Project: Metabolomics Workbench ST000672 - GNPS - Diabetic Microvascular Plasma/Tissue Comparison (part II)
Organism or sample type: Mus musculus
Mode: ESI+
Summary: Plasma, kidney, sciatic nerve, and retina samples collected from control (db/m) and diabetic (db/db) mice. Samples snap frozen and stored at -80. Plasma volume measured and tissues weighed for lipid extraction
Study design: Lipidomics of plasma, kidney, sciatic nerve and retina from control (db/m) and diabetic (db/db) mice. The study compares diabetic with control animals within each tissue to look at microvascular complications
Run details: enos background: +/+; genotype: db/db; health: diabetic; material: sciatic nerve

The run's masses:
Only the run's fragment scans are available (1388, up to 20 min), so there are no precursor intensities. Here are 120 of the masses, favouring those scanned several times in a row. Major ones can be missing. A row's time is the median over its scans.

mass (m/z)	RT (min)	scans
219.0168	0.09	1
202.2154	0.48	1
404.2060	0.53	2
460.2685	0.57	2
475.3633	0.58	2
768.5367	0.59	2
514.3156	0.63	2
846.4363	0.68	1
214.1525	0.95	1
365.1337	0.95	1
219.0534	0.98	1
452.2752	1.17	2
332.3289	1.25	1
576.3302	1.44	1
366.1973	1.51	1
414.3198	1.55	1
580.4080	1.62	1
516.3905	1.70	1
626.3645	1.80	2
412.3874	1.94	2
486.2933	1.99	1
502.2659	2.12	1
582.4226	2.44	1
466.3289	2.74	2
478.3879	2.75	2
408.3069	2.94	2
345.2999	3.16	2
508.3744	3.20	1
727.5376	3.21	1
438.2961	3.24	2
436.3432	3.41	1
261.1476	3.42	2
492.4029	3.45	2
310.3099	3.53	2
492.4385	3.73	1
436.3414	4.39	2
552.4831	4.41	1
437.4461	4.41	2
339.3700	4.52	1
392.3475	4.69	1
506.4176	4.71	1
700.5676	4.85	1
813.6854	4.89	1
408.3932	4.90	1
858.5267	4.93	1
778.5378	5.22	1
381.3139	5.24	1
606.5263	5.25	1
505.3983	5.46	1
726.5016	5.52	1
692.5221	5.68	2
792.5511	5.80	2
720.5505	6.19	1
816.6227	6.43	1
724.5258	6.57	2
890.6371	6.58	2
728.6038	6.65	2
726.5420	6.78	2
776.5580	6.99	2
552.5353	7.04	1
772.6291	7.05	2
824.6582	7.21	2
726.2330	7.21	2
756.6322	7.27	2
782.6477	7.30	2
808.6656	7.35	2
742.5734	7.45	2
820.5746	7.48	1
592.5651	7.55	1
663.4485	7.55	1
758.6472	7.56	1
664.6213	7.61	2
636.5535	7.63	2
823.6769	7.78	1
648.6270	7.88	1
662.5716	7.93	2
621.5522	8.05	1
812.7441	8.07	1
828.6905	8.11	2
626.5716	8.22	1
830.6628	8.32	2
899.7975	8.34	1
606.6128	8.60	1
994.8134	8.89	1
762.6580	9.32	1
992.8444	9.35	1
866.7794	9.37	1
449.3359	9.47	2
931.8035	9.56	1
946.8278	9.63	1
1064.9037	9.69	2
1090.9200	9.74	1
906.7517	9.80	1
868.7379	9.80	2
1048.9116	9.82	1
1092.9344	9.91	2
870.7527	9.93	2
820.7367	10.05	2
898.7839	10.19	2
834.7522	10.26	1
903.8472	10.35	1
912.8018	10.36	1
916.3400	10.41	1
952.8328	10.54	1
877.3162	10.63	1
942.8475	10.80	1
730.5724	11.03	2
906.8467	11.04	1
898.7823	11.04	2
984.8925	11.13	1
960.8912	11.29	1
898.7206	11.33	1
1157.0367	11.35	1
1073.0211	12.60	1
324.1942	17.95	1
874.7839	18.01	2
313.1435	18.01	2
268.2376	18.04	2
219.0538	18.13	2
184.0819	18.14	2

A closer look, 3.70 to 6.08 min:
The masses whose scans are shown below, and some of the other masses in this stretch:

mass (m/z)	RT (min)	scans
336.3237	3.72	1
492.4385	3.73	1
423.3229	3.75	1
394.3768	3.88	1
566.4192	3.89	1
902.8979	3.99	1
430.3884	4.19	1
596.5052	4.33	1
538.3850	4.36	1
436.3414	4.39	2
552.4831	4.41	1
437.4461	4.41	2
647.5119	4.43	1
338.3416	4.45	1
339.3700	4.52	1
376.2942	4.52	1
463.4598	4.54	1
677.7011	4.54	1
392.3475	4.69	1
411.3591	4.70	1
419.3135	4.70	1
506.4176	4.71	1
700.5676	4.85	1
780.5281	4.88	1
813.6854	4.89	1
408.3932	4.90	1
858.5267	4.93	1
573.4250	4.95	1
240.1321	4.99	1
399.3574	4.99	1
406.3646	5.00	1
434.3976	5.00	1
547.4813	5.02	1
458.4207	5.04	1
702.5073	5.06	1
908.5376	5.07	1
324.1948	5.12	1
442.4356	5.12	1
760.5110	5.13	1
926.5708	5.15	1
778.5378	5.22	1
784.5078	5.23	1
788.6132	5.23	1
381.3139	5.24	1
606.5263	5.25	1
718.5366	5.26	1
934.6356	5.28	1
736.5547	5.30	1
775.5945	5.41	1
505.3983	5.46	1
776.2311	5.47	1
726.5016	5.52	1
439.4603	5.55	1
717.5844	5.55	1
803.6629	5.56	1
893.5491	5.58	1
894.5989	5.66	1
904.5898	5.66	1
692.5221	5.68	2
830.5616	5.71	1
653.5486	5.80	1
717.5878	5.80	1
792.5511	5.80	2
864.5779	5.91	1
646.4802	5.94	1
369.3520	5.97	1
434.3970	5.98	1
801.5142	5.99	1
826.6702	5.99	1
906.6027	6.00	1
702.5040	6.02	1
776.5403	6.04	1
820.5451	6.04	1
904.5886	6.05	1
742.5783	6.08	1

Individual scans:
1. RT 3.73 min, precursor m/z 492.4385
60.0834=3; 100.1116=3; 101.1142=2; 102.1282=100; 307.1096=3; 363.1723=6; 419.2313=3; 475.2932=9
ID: Candidate ion formulas, none certain: C31H58NO3+ 0.51. Small ions: 102.1282 C6H16N+.

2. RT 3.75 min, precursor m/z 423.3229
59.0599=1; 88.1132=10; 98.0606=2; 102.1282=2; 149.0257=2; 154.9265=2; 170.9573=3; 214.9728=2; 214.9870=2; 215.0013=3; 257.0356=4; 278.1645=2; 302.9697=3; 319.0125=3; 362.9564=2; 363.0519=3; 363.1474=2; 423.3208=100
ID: Small ions: 102.1282 C6H16N+, 98.0606 C5H8NO+, 59.0599 C2H7N2+.

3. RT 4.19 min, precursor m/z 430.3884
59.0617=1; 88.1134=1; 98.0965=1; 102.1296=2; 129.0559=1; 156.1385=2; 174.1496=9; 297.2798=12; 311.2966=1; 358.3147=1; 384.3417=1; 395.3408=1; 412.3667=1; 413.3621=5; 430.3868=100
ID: Ion formula C25H52NO4+; adduct and structure open.
Assigned peaks: 98.0965: C6H12N+; 156.1385: C9H18NO+; 174.1496: C9H20NO2+; 297.2798: C19H37O2+; 311.2966: C20H39O2+; 413.3621: C25H49O4+; 430.3868: C25H52NO4+ (precursor)

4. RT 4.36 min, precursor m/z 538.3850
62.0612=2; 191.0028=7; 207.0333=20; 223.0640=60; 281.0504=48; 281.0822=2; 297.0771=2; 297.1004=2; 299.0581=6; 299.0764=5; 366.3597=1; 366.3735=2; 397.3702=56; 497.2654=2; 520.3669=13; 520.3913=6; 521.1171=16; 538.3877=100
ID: Fragments are those of a lysophosphatidylethanolamine. Mass fits LPE 22:0, C27H56NO7P, as [M+H]+.
Assigned peaks: 397.3702: C25H49O3+; 538.3877: C27H57NO7P+ (precursor)

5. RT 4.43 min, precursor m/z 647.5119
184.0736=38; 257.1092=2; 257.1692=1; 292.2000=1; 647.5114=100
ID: Level 3: SM 30:1;O2 | C35H71N2O6P | [M+H]+.
Assigned peaks: 184.0736: C5H15NO4P+; 647.5114: C35H72N2O6P+ (precursor)

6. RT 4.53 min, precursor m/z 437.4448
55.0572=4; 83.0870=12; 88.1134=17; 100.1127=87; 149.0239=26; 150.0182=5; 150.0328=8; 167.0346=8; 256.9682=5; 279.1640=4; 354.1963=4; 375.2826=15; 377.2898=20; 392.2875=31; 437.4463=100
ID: Best ion formula, uncertain: C28H57N2O+. A better scan would help confirm this.

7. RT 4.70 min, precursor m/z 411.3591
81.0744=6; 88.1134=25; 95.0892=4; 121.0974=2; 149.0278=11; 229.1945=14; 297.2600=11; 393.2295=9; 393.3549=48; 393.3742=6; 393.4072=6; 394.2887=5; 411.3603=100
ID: Best ion formula, uncertain: C29H47O+. A better scan would help confirm this.

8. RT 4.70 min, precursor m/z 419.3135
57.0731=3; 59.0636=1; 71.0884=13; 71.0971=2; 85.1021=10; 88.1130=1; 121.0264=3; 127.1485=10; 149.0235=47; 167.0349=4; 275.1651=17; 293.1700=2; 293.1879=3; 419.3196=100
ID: C26H42O4, [M+H]+: Bis(3,5,5-trimethylhexyl) phthalate or an isomer (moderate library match). C(COC(=O)c1ccccc1C(=O)OCCC(C)CC(C)(C)C)C(C)CC(C)(C)C.
Assigned peaks: 85.1021: C6H13+; 127.1485: C9H19+; 149.0235: C8H5O3+; 167.0349: C8H7O4+; 275.1651: C17H23O3+; 419.3196: C26H43O4+ (precursor)

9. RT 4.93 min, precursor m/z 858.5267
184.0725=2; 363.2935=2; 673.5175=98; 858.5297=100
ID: Fragments are those of a phosphatidylserine. Mass fits PS 42:9, C48H76NO10P, as [M+H]+.

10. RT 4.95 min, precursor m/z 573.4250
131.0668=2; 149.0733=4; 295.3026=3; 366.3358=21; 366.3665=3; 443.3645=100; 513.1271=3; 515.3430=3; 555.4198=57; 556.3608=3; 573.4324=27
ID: Ion C31H61N2O5S+, likely [M+H]+ of C31H60N2O5S; structure open. Class: Fatty Acyls.
Assigned peaks: 366.3358: C23H44NO2+; 555.4198: C31H59N2O4S+; 573.4324: C31H61N2O5S+ (precursor)
Ranked candidates for C31H60N2O5S [M+H]+: 0.21 CCCCCCCCCCCCCCCCCCCC(=O)SCCNC(=O)CCNC(=O)C(O)C(C)(C)CO (in silico); 0.79 not listed

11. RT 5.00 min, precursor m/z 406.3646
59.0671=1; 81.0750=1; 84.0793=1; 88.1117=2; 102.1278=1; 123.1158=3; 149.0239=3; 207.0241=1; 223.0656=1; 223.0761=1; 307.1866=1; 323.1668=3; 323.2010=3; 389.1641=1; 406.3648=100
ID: Ion formula C24H49NNaO2+; adduct and structure open. This ion alone may not settle the call.

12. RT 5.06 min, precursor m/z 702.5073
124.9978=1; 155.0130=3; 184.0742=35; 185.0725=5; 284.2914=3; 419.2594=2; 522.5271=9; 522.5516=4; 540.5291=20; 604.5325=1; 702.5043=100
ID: Fragments are those of a phosphatidylcholine. Mass fits PC 30:2, C38H72NO8P, as [M+H]+. Sum composition; the individual chains are not resolved.
Assigned peaks: 184.0742: C5H15NO4P+; 522.5271: C34H68NO2+; 702.5043: C38H73NO8P+ (precursor)

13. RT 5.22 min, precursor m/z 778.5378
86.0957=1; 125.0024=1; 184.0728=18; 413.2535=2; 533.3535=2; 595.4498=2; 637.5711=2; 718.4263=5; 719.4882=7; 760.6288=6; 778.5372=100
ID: [M+H]+ of PC 36:6, C44H76NO8P (rule-based lipid annotation).
Assigned peaks: 184.0728: C5H15NO4P+; 719.4882: C41H70NO7P+•; 778.5372: C44H77NO8P+ (precursor)

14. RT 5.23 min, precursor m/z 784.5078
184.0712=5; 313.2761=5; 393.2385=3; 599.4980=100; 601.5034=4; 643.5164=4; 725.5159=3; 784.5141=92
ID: Ion formula C42H75NO10P+; adduct and structure open.

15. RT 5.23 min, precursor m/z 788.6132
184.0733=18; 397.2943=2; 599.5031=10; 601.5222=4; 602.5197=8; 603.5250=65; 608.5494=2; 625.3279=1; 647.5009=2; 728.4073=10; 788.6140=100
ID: A weak lead: PC 36:1, C44H86NO8P, [M+H]+.
Assigned peaks: 184.0733: C5H15NO4P+; 603.5250: C38H69NO4+•; 788.6140: C44H87NO8P+ (precursor)

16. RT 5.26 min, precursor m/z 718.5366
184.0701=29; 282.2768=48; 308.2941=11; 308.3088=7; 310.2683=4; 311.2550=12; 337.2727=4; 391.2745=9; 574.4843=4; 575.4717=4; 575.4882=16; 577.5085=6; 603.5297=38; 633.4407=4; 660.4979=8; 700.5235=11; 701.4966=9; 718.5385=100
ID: Ion formula C39H77NO8P+; adduct and structure open. A better scan would help confirm this.

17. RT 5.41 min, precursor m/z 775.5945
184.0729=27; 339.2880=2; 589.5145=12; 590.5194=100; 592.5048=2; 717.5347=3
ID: A weak lead: PC 34:2, C42H80NO8P, [M+NH4]+.
Assigned peaks: 184.0729: C5H15NO4P+

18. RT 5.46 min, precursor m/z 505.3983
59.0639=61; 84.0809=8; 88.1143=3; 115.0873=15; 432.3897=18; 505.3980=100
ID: Small ions: 115.0873 C5H11N2O+, 84.0809 C5H10N+.

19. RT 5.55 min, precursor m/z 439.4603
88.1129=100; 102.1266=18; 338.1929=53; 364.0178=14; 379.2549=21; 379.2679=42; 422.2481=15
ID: Best ion formula, uncertain: C28H59N2O+. A better scan would help confirm this.

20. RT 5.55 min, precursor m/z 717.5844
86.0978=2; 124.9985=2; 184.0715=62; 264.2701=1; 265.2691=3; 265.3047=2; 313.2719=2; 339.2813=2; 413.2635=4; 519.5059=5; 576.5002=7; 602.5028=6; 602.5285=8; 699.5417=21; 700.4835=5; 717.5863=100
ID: Ion formula C40H82N2O6P+; adduct and structure open. A better scan would help confirm this.

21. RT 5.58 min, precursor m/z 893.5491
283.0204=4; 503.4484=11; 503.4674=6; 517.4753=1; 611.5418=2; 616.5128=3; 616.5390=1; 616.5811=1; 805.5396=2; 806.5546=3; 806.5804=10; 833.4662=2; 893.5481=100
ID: Likely the lipid PI O-38:5 (C47H83O12P, [M+Na]+). This ion alone may not settle the call.
Assigned peaks: 503.4484: C33H59O3+; 503.4674: C30H63O5+; 611.5418: C41H71O3+; 616.5811: C41H76O3+•; 893.5481: C47H83NaO12P+ (precursor)

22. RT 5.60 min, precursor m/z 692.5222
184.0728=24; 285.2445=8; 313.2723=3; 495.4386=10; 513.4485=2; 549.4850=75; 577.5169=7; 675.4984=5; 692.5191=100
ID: Best ion formula, uncertain: C37H75NO8P+.
Assigned peaks: 184.0728: C5H15NO4P+; 285.2445: C20H31N+•; 495.4386: C31H59O4+; 549.4850: C35H65O4+; 675.4984: C37H72O8P+; 692.5191: C37H75NO8P+ (precursor)
Ranked candidates for C37H71O8P [M+NH4]+: 0.24 CCCCCCCCC=CCCCCCCCC(=O)OC(COC(=O)CCCCCCCCCCCCC)COP(=O)(O)OCC; 0.76 not listed

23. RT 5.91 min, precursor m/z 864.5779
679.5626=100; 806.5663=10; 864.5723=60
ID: Lipid: PS 42:6 (C48H82NO10P, [M+H]+). Only the total of carbons and double bonds is known.
Assigned peaks: 806.5663: C46H81NO8P+; 864.5723: C48H83NO10P+ (precursor)

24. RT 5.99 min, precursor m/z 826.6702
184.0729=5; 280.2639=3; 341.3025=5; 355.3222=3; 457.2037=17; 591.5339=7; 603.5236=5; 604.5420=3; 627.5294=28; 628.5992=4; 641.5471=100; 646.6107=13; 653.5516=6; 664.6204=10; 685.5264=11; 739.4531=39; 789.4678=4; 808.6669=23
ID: Precursor loses C6H10O5 to 664.6204, C6H12O6 to 646.6107.

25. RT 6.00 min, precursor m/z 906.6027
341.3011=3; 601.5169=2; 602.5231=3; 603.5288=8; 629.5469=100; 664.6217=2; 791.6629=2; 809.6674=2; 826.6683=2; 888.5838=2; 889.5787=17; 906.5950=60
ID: Lipid: PI 38:3 (C47H85O13P, [M+NH4]+).
Assigned peaks: 889.5787: C47H86O13P+

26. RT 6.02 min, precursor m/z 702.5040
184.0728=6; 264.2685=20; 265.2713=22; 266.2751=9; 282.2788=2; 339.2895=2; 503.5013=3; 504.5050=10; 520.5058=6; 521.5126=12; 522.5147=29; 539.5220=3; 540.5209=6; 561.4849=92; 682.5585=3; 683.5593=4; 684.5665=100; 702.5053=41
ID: Ion formula C38H73NO8P+; adduct and structure open.
Assigned peaks: 184.0728: C5H15NO4P+; 264.2685: C18H34N+; 561.4849: C36H65O4+; 702.5053: C38H73NO8P+ (precursor)

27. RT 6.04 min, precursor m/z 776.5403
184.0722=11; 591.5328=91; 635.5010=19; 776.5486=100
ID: Lipid: PS 35:1 (C41H78NO10P, [M+H]+).
Assigned peaks: 591.5328: C38H71O4+; 635.5010: C35H72O7P+; 776.5486: C41H79NO10P+ (precursor)

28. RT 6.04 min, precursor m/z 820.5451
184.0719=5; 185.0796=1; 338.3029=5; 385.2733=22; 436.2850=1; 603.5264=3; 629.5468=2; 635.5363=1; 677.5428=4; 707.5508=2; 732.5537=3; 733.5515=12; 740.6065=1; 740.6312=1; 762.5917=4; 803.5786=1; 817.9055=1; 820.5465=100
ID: Ion formula C46H79NO9P+; adduct and structure open.
Assigned peaks: 733.5515: C44H78O6P+; 820.5465: C46H79NO9P+ (precursor)

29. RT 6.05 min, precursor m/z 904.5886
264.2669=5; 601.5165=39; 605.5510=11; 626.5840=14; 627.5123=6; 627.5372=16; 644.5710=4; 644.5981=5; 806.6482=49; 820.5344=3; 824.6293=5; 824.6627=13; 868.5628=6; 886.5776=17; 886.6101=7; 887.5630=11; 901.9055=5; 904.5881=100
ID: Best ion formula, uncertain: C47H87NO13P+.
Assigned peaks: 601.5165: C39H69O4+; 605.5510: C39H73O4+; 627.5372: C41H71O4+; 644.5710: C38H79NO4P+; 644.5981: C42H78NO3+; 820.5344: C42H79NO12P+; 824.6293: C47H86NO10+; 886.5776: C47H85NO12P+; 887.5630: C47H84O13P+; 904.5881: C47H87NO13P+ (precursor)

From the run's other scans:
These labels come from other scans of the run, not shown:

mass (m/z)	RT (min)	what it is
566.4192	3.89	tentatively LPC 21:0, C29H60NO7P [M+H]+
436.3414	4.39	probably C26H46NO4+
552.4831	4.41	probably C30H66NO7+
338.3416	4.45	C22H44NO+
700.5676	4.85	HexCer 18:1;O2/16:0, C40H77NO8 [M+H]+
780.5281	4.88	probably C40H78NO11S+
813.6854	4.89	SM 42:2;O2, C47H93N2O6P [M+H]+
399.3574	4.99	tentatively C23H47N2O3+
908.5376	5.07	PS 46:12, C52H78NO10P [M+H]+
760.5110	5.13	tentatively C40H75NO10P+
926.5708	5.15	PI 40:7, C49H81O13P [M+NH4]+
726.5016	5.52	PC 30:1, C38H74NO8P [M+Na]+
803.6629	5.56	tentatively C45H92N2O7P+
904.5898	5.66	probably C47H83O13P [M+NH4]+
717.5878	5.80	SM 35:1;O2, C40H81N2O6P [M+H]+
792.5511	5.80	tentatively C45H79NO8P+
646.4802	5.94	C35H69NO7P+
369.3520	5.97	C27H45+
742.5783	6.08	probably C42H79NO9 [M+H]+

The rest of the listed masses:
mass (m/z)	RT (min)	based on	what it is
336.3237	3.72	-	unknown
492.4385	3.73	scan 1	unknown
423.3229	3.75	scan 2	unknown
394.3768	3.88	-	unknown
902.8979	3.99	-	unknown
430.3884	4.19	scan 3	C25H52NO4+
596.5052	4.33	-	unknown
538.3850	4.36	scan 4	LPE 22:0, C27H56NO7P [M+H]+
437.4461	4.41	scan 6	tentatively C28H57N2O+
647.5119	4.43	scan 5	SM 30:1;O2, C35H71N2O6P [M+H]+
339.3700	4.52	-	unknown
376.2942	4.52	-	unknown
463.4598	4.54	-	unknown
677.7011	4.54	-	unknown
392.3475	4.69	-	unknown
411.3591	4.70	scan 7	tentatively C29H47O+
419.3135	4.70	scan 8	tentatively Bis(3,5,5-trimethylhexyl) phthalate or an isomer, C26H42O4 [M+H]+, usually a lab contaminant
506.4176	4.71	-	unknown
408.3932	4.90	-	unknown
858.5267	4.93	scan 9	PS 42:9, C48H76NO10P [M+H]+
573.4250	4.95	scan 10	probably C31H60N2O5S [M+H]+
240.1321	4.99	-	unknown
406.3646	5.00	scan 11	probably C24H49NNaO2+
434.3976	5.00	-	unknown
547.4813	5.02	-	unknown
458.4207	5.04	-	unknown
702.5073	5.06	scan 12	PC 30:2, C38H72NO8P [M+H]+
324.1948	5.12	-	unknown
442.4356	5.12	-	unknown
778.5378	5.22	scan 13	PC 36:6, C44H76NO8P [M+H]+
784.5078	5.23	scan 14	C42H75NO10P+
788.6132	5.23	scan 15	tentatively PC 36:1, C44H86NO8P [M+H]+
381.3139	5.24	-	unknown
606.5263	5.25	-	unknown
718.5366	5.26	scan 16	probably C39H77NO8P+
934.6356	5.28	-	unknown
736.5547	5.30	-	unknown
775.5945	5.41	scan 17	tentatively PC 34:2, C42H80NO8P [M+NH4]+
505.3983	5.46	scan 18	unknown
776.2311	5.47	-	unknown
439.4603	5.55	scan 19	tentatively C28H59N2O+
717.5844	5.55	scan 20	probably C40H82N2O6P+
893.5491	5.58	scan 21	likely PI O-38:5, C47H83O12P [M+Na]+
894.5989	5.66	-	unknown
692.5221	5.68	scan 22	tentatively C37H75NO8P+
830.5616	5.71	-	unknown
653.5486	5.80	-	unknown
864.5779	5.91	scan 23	PS 42:6, C48H82NO10P [M+H]+
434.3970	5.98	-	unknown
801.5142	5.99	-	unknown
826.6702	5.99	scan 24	unknown
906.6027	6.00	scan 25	PI 38:3, C47H85O13P [M+NH4]+
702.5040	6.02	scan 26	C38H73NO8P+
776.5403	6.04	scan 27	PS 35:1, C41H78NO10P [M+H]+
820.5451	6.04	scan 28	C46H79NO9P+
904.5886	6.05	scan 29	tentatively C47H87NO13P+